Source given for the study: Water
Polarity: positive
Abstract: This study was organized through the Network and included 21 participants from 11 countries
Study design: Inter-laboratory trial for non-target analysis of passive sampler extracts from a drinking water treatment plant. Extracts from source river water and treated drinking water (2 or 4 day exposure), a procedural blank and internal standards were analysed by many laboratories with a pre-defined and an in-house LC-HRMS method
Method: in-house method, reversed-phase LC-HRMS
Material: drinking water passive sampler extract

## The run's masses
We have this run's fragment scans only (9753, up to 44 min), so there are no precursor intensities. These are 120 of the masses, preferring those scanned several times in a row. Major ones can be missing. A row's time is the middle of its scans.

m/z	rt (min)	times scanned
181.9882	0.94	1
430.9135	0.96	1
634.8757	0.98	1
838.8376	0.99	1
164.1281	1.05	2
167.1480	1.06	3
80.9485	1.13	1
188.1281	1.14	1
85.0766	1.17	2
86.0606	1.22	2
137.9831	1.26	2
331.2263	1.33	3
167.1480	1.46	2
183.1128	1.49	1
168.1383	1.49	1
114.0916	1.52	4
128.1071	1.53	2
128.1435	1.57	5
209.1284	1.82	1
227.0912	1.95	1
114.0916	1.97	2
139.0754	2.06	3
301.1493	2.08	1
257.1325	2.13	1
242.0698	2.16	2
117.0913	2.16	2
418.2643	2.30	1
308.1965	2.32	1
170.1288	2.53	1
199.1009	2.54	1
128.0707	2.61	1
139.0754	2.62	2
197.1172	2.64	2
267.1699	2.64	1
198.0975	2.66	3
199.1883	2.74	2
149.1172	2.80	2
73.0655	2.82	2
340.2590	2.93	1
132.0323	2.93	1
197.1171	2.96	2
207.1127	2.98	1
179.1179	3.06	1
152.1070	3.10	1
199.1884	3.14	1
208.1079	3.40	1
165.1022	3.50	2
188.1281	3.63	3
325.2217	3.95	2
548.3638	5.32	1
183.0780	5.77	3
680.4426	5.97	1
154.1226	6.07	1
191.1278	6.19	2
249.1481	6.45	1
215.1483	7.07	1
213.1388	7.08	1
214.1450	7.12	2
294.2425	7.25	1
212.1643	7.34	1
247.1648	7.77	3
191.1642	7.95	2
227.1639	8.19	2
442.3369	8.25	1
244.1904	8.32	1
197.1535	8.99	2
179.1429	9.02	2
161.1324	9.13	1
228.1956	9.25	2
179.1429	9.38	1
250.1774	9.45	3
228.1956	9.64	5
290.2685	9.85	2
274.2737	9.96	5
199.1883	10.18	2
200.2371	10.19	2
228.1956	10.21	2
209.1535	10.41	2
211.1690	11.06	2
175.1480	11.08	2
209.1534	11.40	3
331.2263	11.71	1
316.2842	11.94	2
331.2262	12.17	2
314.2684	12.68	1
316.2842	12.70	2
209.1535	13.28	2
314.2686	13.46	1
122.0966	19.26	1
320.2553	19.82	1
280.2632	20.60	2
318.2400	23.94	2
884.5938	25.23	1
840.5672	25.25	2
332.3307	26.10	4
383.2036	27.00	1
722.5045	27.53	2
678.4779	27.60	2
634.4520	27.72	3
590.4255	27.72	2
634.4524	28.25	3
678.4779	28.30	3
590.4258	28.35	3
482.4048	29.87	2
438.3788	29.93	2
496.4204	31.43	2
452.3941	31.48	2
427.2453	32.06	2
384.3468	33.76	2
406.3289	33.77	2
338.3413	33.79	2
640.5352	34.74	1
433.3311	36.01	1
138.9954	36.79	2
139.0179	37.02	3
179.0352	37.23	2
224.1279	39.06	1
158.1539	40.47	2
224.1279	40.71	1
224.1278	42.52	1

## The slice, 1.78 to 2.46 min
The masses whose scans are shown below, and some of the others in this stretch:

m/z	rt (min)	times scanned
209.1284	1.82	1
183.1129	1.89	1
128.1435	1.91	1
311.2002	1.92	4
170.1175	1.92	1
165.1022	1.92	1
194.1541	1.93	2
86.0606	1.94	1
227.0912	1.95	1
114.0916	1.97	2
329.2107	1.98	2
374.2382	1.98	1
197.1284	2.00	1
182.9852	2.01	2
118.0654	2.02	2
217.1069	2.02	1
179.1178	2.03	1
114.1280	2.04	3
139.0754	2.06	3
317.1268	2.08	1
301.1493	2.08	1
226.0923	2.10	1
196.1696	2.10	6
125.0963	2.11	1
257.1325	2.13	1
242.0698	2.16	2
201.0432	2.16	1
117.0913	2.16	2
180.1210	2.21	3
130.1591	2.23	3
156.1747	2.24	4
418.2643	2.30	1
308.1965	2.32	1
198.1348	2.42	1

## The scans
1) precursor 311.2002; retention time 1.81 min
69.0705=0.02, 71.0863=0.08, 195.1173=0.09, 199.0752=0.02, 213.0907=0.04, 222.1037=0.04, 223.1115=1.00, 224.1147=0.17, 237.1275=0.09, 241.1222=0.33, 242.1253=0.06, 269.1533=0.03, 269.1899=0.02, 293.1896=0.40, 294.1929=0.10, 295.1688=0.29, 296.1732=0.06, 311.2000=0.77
[M+H]+ of C21H26O2: Cannabinol, CCCCCc1cc(O)c2c(c1)OC(C)(C)c1ccc(C)cc1-2, or an isomer much like it. (p = 0.98). Class: Benzopyrans.
Assigned peaks:
- 311.2000 C21H27O2+ (precursor)
- 295.1688 C20H23O2+ (CH4 lost)
- 293.1896 C21H25O+ (H2O lost)
- 241.1222 C16H17O2+ (C5H10 lost)
- 237.1275 C17H17O+ (C4H10O lost)
- 223.1115 C16H15O+ (C5H12O lost)
- 195.1173 C15H15+
- 71.0863 C5H11+
Possible structures for C21H26O2 [M+H]+ (probability):
- Cannabinol, CCCCCc1cc(O)c2c(c1)OC(C)(C)c1ccc(C)cc1-2 36%
- Cannabinodiol, C=C(C)c1ccc(C)cc1-c1c(O)cc(CCCCC)cc1O 5%
- 6,6,10-trimethyl-3-pentylbenzo[c]chromen-1-ol, CCCCCc1cc(O)c2c(c1)OC(C)(C)c1cccc(C)c1-2 4%
- none of these 55%

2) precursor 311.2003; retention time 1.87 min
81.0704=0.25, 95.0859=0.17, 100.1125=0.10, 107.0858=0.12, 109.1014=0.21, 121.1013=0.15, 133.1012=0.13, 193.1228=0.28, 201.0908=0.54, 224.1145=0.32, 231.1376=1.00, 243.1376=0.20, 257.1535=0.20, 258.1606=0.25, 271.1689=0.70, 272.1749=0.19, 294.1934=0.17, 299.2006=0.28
Ion formula C21H27O2+; adduct and structure open. (p = 0.93).
Assigned peaks:
- 271.1689 C18H23O2+ (C3H4 lost)
- 258.1606 C17H22O2+•
- 257.1535 C17H21O2+ (C4H6 lost)
- 243.1376 C16H19O2+ (C5H8 lost)
- 231.1376 C15H19O2+ (C6H8 lost)
- 201.0908 C13H13O2+
- 193.1228 C12H17O2+
- 133.1012 C10H13+
- 121.1013 C9H13+
- 109.1014 C8H13+
- 107.0858 C8H11+
- 95.0859 C7H11+
- 81.0704 C6H9+

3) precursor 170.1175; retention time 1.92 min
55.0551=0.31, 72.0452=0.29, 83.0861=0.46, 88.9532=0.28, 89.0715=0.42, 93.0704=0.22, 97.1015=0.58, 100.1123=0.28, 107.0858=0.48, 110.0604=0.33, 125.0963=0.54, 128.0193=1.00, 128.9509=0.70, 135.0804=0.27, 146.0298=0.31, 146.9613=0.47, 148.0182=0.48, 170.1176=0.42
Ion formula C9H16NO2+; adduct and structure open. (p = 0.99).
Assigned peaks:
- 170.1176 C9H16NO2+ (precursor)
- 135.0804 C9H11O+ (H2O + NH3 lost)
- 125.0963 C8H13O+ (CH3NO lost)
- 110.0604 C6H8NO+ (C3H8O lost)
- 107.0858 C8H11+ (CH5NO2 lost)
- 100.1123 C6H14N+ (C3H2O2 lost)
- 97.1015 C7H13+ (C2H3NO2 lost)
- 93.0704 C7H9+ (C2H7NO2 lost)
- 83.0861 C6H11+ (C3H5NO2 lost)
- 72.0452 C3H6NO+ (C6H10O lost)
- 55.0551 C4H7+

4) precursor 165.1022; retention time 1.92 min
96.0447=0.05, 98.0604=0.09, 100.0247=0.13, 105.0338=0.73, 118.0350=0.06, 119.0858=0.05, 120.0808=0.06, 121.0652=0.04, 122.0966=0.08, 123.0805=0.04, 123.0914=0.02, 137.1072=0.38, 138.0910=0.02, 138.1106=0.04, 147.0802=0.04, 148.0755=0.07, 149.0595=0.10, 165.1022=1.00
Ion formula C9H13N2O+; adduct and structure open. (p = 0.92).
Assigned peaks:
- 165.1022 C9H13N2O+ (precursor)
- 148.0755 C9H10NO+ (NH3 lost)
- 137.1072 C8H13N2+ (CO lost)
- 123.0805 C8H11O+ (CH2N2 lost)
- 122.0966 C8H12N+ (HNCO lost)
- 121.0652 C8H9O+ (CH4N2 lost)
- 120.0808 C8H10N+ (CH3NO lost)
- 105.0338 C7H5O+ (C2H8N2 lost)
- 98.0604 C5H8NO+ (C4H5N lost)
- 96.0447 C5H6NO+ (C4H7N lost)

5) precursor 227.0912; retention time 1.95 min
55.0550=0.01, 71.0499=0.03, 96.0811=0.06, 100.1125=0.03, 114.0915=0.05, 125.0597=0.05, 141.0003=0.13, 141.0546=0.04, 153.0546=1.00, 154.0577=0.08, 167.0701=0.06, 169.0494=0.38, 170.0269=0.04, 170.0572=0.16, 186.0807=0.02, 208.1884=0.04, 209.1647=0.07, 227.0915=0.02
Ion C11H15O5+, likely [M+H]+ of C11H14O5; structure open. (p = 0.93).
Assigned peaks:
- 227.0915 C11H15O5+ (precursor)
- 170.0572 C8H10O4+•
- 169.0494 C8H9O4+ (C3H6O lost)
- 167.0701 C9H11O3+ (C2H4O2 lost)
- 153.0546 C8H9O3+ (C3H6O2 lost)
- 125.0597 C7H9O2+
Possible structures for C11H14O5 [M+H]+ (probability):
- 2,6-dimethoxy-1-acetonylquinol, COC1=CC(=O)C=C(OC)C1(O)CC(C)=O 48%
- none of these 52%

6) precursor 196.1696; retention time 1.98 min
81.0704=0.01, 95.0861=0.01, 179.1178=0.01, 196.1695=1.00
Ion formula C12H22NO+; adduct and structure open. A better scan would help confirm this. (p = 0.96).
Assigned peaks:
- 196.1695 C12H22NO+ (precursor)
- 95.0861 C7H11+
- 81.0704 C6H9+

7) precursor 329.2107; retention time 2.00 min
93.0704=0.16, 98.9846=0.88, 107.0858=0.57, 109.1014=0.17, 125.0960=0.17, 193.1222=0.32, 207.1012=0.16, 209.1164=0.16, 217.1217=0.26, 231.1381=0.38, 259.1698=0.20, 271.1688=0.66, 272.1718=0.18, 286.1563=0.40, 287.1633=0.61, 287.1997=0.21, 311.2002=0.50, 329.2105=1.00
Ion C21H29O3+, likely [M+H]+ of C21H28O3; structure open. (p = 0.83). Class: Benzopyrans.
Assigned peaks:
- 329.2105 C21H29O3+ (precursor)
- 311.2002 C21H27O2+ (H2O lost)
- 287.1997 C19H27O2+ (C2H2O lost)
- 287.1633 C18H23O3+ (C3H6 lost)
- 286.1563 C18H22O3+•
- 271.1688 C18H23O2+ (C3H6O lost)
- 259.1698 C17H23O2+ (C4H6O lost)
- 231.1381 C15H19O2+ (C6H10O lost)
- 217.1217 C14H17O2+
- 209.1164 C12H17O3+
- 207.1012 C12H15O3+
- 193.1222 C12H17O2+
- 125.0960 C8H13O+
- 109.1014 C8H13+
- 107.0858 C8H11+
- 93.0704 C7H9+
Possible structures for C21H28O3 [M+H]+ (probability):
- CCCCCc1cc(O)c2c(c1)OC(C)(C)C1=C2C(=O)C(C)CC1 8%
- CCCCCc1cc(O)c2c(c1)OC(C)(C)C1=C2CC(C)CC1=O 8%
- none of these 84%

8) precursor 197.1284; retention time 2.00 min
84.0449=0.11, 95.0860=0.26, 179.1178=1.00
Ion C10H17N2O2+, likely [M+H]+ of C10H16N2O2; structure open. (p = 0.94).
Assigned peaks:
- 179.1178 C10H15N2O+ (H2O lost)
- 95.0860 C7H11+
- 84.0449 C4H6NO+

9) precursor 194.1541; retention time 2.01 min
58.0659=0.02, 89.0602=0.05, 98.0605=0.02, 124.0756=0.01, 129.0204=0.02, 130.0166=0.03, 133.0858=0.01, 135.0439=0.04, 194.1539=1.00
Tentative composition C12H20NO+. The call may need more than this one scan.

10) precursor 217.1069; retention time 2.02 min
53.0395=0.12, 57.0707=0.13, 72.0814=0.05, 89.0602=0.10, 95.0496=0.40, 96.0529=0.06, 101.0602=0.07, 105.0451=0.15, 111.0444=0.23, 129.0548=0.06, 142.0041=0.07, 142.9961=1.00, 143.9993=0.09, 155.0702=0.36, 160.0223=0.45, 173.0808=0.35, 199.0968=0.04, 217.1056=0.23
Tentative composition C10H17O5+. (p = 0.52).
Assigned peaks:
- 217.1056 C10H17O5+ (precursor)
- 199.0968 C10H15O4+ (H2O lost)
- 173.0808 C8H13O4+ (C2H4O lost)
- 155.0702 C8H11O3+ (C2H6O2 lost)
- 129.0548 C6H9O3+ (C4H8O2 lost)
- 111.0444 C6H7O2+
- 101.0602 C5H9O2+
- 95.0496 C6H7O+
- 89.0602 C4H9O2+
- 57.0707 C4H9+
- 53.0395 C4H5+

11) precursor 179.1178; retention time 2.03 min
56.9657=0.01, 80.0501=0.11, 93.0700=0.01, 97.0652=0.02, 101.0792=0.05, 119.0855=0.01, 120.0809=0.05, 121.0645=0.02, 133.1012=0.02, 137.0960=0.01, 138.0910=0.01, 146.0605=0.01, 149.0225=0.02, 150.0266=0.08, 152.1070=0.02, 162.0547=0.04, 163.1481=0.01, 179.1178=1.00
Ion formula C10H15N2O+; adduct and structure open. (p = 0.95).
Assigned peaks:
- 179.1178 C10H15N2O+ (precursor)
- 152.1070 C9H14NO+ (HCN lost)
- 138.0910 C8H12NO+ (C2H3N lost)
- 137.0960 C9H13O+ (CH2N2 lost)
- 121.0645 C8H9O+ (C2H6N2 lost)
- 120.0809 C8H10N+ (C2H5NO lost)
- 119.0855 C9H11+ (CH4N2O lost)
- 97.0652 C6H9O+ (C4H6N2 lost)
- 93.0700 C7H9+ (C3H6N2O lost)
- 80.0501 C5H6N+ (C5H9NO lost)

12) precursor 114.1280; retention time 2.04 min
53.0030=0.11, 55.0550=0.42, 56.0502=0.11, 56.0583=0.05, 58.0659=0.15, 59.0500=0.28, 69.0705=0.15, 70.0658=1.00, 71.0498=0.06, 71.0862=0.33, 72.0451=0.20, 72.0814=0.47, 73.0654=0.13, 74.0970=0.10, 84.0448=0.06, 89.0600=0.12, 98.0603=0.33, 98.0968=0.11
Ion C7H16N+, likely [M+H]+ of C7H15N; structure open. A better scan would help confirm this. (p = 0.89).
Assigned peaks:
- 98.0968 C6H12N+ (CH4 lost)
- 74.0970 C4H12N+ (C3H4 lost)
- 72.0814 C4H10N+ (C3H6 lost)
- 71.0862 C5H11+ (C2H5N lost)
- 70.0658 C4H8N+ (C3H8 lost)
- 69.0705 C5H9+ (C2H7N lost)
- 58.0659 C3H8N+ (C4H8 lost)
- 56.0502 C3H6N+ (C4H10 lost)
- 55.0550 C4H7+ (C3H9N lost)
Possible structures for C7H15N [M+H]+ (probability):
- Azocane, C1CCCNCCC1 11%
- 2,6-Dimethylpiperidine, CC1CCCC(C)N1 5%
- 2-ethylpiperidine, CCC1CCCCN1 4%
- 2,4-dimethylpiperidine, CC1CCNC(C)C1 4%
- none of these 76%

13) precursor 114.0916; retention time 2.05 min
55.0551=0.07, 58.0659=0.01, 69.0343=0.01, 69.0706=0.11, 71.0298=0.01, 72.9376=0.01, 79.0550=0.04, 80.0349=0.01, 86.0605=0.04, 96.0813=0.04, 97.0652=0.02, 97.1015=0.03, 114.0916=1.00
Likely Caprolactam, OC1=NCCCCC1 (C6H11NO, [M+H]+). (p = 0.75).
Assigned peaks:
- 114.0916 C6H12NO+ (precursor)
- 97.0652 C6H9O+ (NH3 lost)
- 96.0813 C6H10N+ (H2O lost)
- 86.0605 C4H8NO+ (C2H4 lost)
- 79.0550 C6H7+ (H2O + NH3 lost)
- 69.0706 C5H9+ (CH3NO lost)
- 69.0343 C4H5O+ (C2H7N lost)
- 58.0659 C3H8N+ (C3H4O lost)
- 55.0551 C4H7+ (C2H5NO lost)
Possible structures for C6H11NO [M+H]+ (probability):
- Caprolactam, OC1=NCCCCC1 75%
- none of these 25%

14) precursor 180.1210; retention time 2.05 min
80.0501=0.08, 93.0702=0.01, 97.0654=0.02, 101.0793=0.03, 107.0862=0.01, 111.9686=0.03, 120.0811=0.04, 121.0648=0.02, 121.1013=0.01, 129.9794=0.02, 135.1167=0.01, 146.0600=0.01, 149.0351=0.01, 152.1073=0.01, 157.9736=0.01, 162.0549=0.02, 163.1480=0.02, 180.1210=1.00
Ion formula C10H15N2O+; adduct and structure open. The selected precursor is its M+1 isotope peak. (p = 0.90)

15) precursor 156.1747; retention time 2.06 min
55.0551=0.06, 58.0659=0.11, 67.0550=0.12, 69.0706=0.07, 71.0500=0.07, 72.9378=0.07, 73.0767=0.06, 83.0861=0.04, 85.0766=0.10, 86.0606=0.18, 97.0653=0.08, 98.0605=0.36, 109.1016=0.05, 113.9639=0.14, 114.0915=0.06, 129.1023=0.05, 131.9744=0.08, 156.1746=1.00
Ion formula C10H22N+; adduct and structure open.

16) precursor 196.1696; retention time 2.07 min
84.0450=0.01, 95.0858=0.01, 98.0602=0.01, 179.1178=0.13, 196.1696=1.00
Ion formula C12H22NO+; adduct and structure open. A better scan would help confirm this.

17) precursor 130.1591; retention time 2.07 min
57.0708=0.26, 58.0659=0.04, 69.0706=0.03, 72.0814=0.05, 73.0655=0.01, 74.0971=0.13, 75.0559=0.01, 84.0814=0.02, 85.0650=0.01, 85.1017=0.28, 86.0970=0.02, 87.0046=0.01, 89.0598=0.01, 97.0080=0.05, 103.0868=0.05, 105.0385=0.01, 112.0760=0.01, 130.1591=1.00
Ion formula C8H20N+; adduct and structure open. (p = 0.97). Class: Organonitrogen compounds.
Assigned peaks:
- 130.1591 C8H20N+ (precursor)
- 86.0970 C5H12N+ (C3H8 lost)
- 85.1017 C6H13+ (C2H7N lost)
- 74.0971 C4H12N+ (C4H8 lost)
- 72.0814 C4H10N+ (C4H10 lost)
- 69.0706 C5H9+
- 58.0659 C3H8N+ (C5H12 lost)
- 57.0708 C4H9+ (C4H11N lost)

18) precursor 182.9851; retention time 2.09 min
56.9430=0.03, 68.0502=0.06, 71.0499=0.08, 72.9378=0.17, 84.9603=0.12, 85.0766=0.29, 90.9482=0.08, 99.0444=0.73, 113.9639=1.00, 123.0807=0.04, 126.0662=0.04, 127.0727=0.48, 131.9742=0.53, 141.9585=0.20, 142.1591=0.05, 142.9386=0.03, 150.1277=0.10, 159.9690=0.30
Likely inorganic or metal-containing ion. A better scan would help confirm this. (p = 0.78)

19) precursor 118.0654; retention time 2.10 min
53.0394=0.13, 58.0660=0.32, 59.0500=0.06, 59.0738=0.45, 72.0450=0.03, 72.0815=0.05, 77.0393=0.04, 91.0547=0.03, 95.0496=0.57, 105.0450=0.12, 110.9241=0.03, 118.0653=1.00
Tentative composition C8H8N+. The call may need more than this one scan.

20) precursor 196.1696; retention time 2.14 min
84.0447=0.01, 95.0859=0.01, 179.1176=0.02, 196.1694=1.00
Tentative composition C12H22NO+.

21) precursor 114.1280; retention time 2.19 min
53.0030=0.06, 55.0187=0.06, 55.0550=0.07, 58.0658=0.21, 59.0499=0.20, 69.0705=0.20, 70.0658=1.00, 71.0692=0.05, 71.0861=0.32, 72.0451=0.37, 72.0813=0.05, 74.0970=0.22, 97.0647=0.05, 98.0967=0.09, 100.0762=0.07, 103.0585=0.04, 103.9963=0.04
Tentative composition C7H16N+. (p = 0.67).
Assigned peaks:
- 98.0967 C6H12N+ (CH4 lost)
- 74.0970 C4H12N+ (C3H4 lost)
- 72.0813 C4H10N+ (C3H6 lost)
- 71.0861 C5H11+ (C2H5N lost)
- 70.0658 C4H8N+ (C3H8 lost)
- 69.0705 C5H9+ (C2H7N lost)
- 58.0658 C3H8N+ (C4H8 lost)
- 55.0550 C4H7+ (C3H9N lost)

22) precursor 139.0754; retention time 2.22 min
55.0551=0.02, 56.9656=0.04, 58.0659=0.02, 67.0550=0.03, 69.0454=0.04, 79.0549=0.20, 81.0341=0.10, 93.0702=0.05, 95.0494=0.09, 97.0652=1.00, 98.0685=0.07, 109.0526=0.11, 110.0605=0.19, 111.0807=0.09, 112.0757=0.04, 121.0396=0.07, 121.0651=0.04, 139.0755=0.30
Ion C8H11O2+, likely [M+H]+ of C8H10O2; structure open. (p = 0.77).
Assigned peaks:
- 139.0755 C8H11O2+ (precursor)
- 121.0651 C8H9O+ (H2O lost)
- 111.0807 C7H11O+ (CO lost)
- 97.0652 C6H9O+ (C2H2O lost)
- 95.0494 C6H7O+ (C2H4O lost)
- 93.0702 C7H9+ (CH2O2 lost)
- 81.0341 C5H5O+ (C3H6O lost)
- 79.0549 C6H7+ (C2H4O2 lost)

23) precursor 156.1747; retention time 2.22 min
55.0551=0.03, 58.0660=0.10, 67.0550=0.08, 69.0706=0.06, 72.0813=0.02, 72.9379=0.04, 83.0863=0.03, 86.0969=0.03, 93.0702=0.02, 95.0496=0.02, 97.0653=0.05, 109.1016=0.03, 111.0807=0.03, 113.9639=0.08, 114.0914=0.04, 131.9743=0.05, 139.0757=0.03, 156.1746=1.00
Ion formula C10H22N+; adduct and structure open. A better scan would help confirm this.

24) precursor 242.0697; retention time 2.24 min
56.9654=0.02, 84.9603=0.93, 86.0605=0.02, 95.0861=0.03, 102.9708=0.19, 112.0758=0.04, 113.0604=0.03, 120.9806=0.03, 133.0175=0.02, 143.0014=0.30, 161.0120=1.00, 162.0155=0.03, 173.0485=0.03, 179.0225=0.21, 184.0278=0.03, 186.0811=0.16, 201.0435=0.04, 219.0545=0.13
Reads as calcium adduct ion (CaC9H16NO4+). (p = 0.87)

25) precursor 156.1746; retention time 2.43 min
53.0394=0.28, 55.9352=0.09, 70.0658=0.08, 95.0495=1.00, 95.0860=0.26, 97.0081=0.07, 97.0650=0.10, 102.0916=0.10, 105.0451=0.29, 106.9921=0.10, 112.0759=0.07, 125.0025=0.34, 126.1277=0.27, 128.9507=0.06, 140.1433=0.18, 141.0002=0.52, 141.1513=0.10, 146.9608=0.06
Tentative composition C10H22N+. Some main peaks are unassigned, so the spectrum may be mixed.

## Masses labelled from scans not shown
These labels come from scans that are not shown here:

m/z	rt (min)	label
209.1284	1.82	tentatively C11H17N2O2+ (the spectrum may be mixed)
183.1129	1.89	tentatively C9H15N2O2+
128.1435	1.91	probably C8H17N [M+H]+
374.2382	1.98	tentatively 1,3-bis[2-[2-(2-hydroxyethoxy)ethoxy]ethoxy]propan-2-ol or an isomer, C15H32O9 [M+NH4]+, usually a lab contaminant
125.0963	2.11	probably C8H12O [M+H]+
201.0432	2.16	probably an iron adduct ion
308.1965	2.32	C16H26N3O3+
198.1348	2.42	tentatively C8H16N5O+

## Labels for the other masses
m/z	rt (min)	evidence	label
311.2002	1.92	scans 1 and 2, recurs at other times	Cannabinol or an isomer, C21H26O2 [M+H]+ (perhaps background, or a peak's tail)
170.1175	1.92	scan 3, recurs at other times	C9H16NO2+ (perhaps background, or a peak's tail)
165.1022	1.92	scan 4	C9H13N2O+
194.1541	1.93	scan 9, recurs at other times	tentatively C12H20NO+ (perhaps background, or a peak's tail)
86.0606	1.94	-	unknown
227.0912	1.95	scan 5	probably C11H14O5 [M+H]+
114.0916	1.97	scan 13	likely Caprolactam, C6H11NO [M+H]+, usually a lab contaminant
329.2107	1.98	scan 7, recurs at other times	probably C21H28O3 [M+H]+ (perhaps background, or a peak's tail)
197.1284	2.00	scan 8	probably C10H16N2O2 [M+H]+
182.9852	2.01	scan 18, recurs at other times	probably an inorganic or metal-containing ion (perhaps background, or a peak's tail)
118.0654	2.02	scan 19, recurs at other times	tentatively C8H8N+ (perhaps background, or a peak's tail)
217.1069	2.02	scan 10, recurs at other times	tentatively C10H17O5+ (perhaps background, or a peak's tail)
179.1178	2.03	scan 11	C10H15N2O+
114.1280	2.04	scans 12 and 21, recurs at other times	probably C7H15N [M+H]+ (perhaps background, or a peak's tail)
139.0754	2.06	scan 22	probably C8H10O2 [M+H]+
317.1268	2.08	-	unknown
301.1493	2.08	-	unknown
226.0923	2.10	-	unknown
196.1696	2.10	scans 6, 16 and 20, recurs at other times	probably C12H22NO+ (perhaps background, or a peak's tail)
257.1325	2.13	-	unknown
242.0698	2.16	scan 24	probably a calcium adduct ion
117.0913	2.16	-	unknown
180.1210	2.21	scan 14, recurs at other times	perhaps an isotope peak of C10H15N2O+ (perhaps background, or a peak's tail)
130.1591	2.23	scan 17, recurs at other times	C8H20N+ (perhaps background, or a peak's tail)
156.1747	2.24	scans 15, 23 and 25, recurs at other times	probably C10H22N+ (perhaps background, or a peak's tail)
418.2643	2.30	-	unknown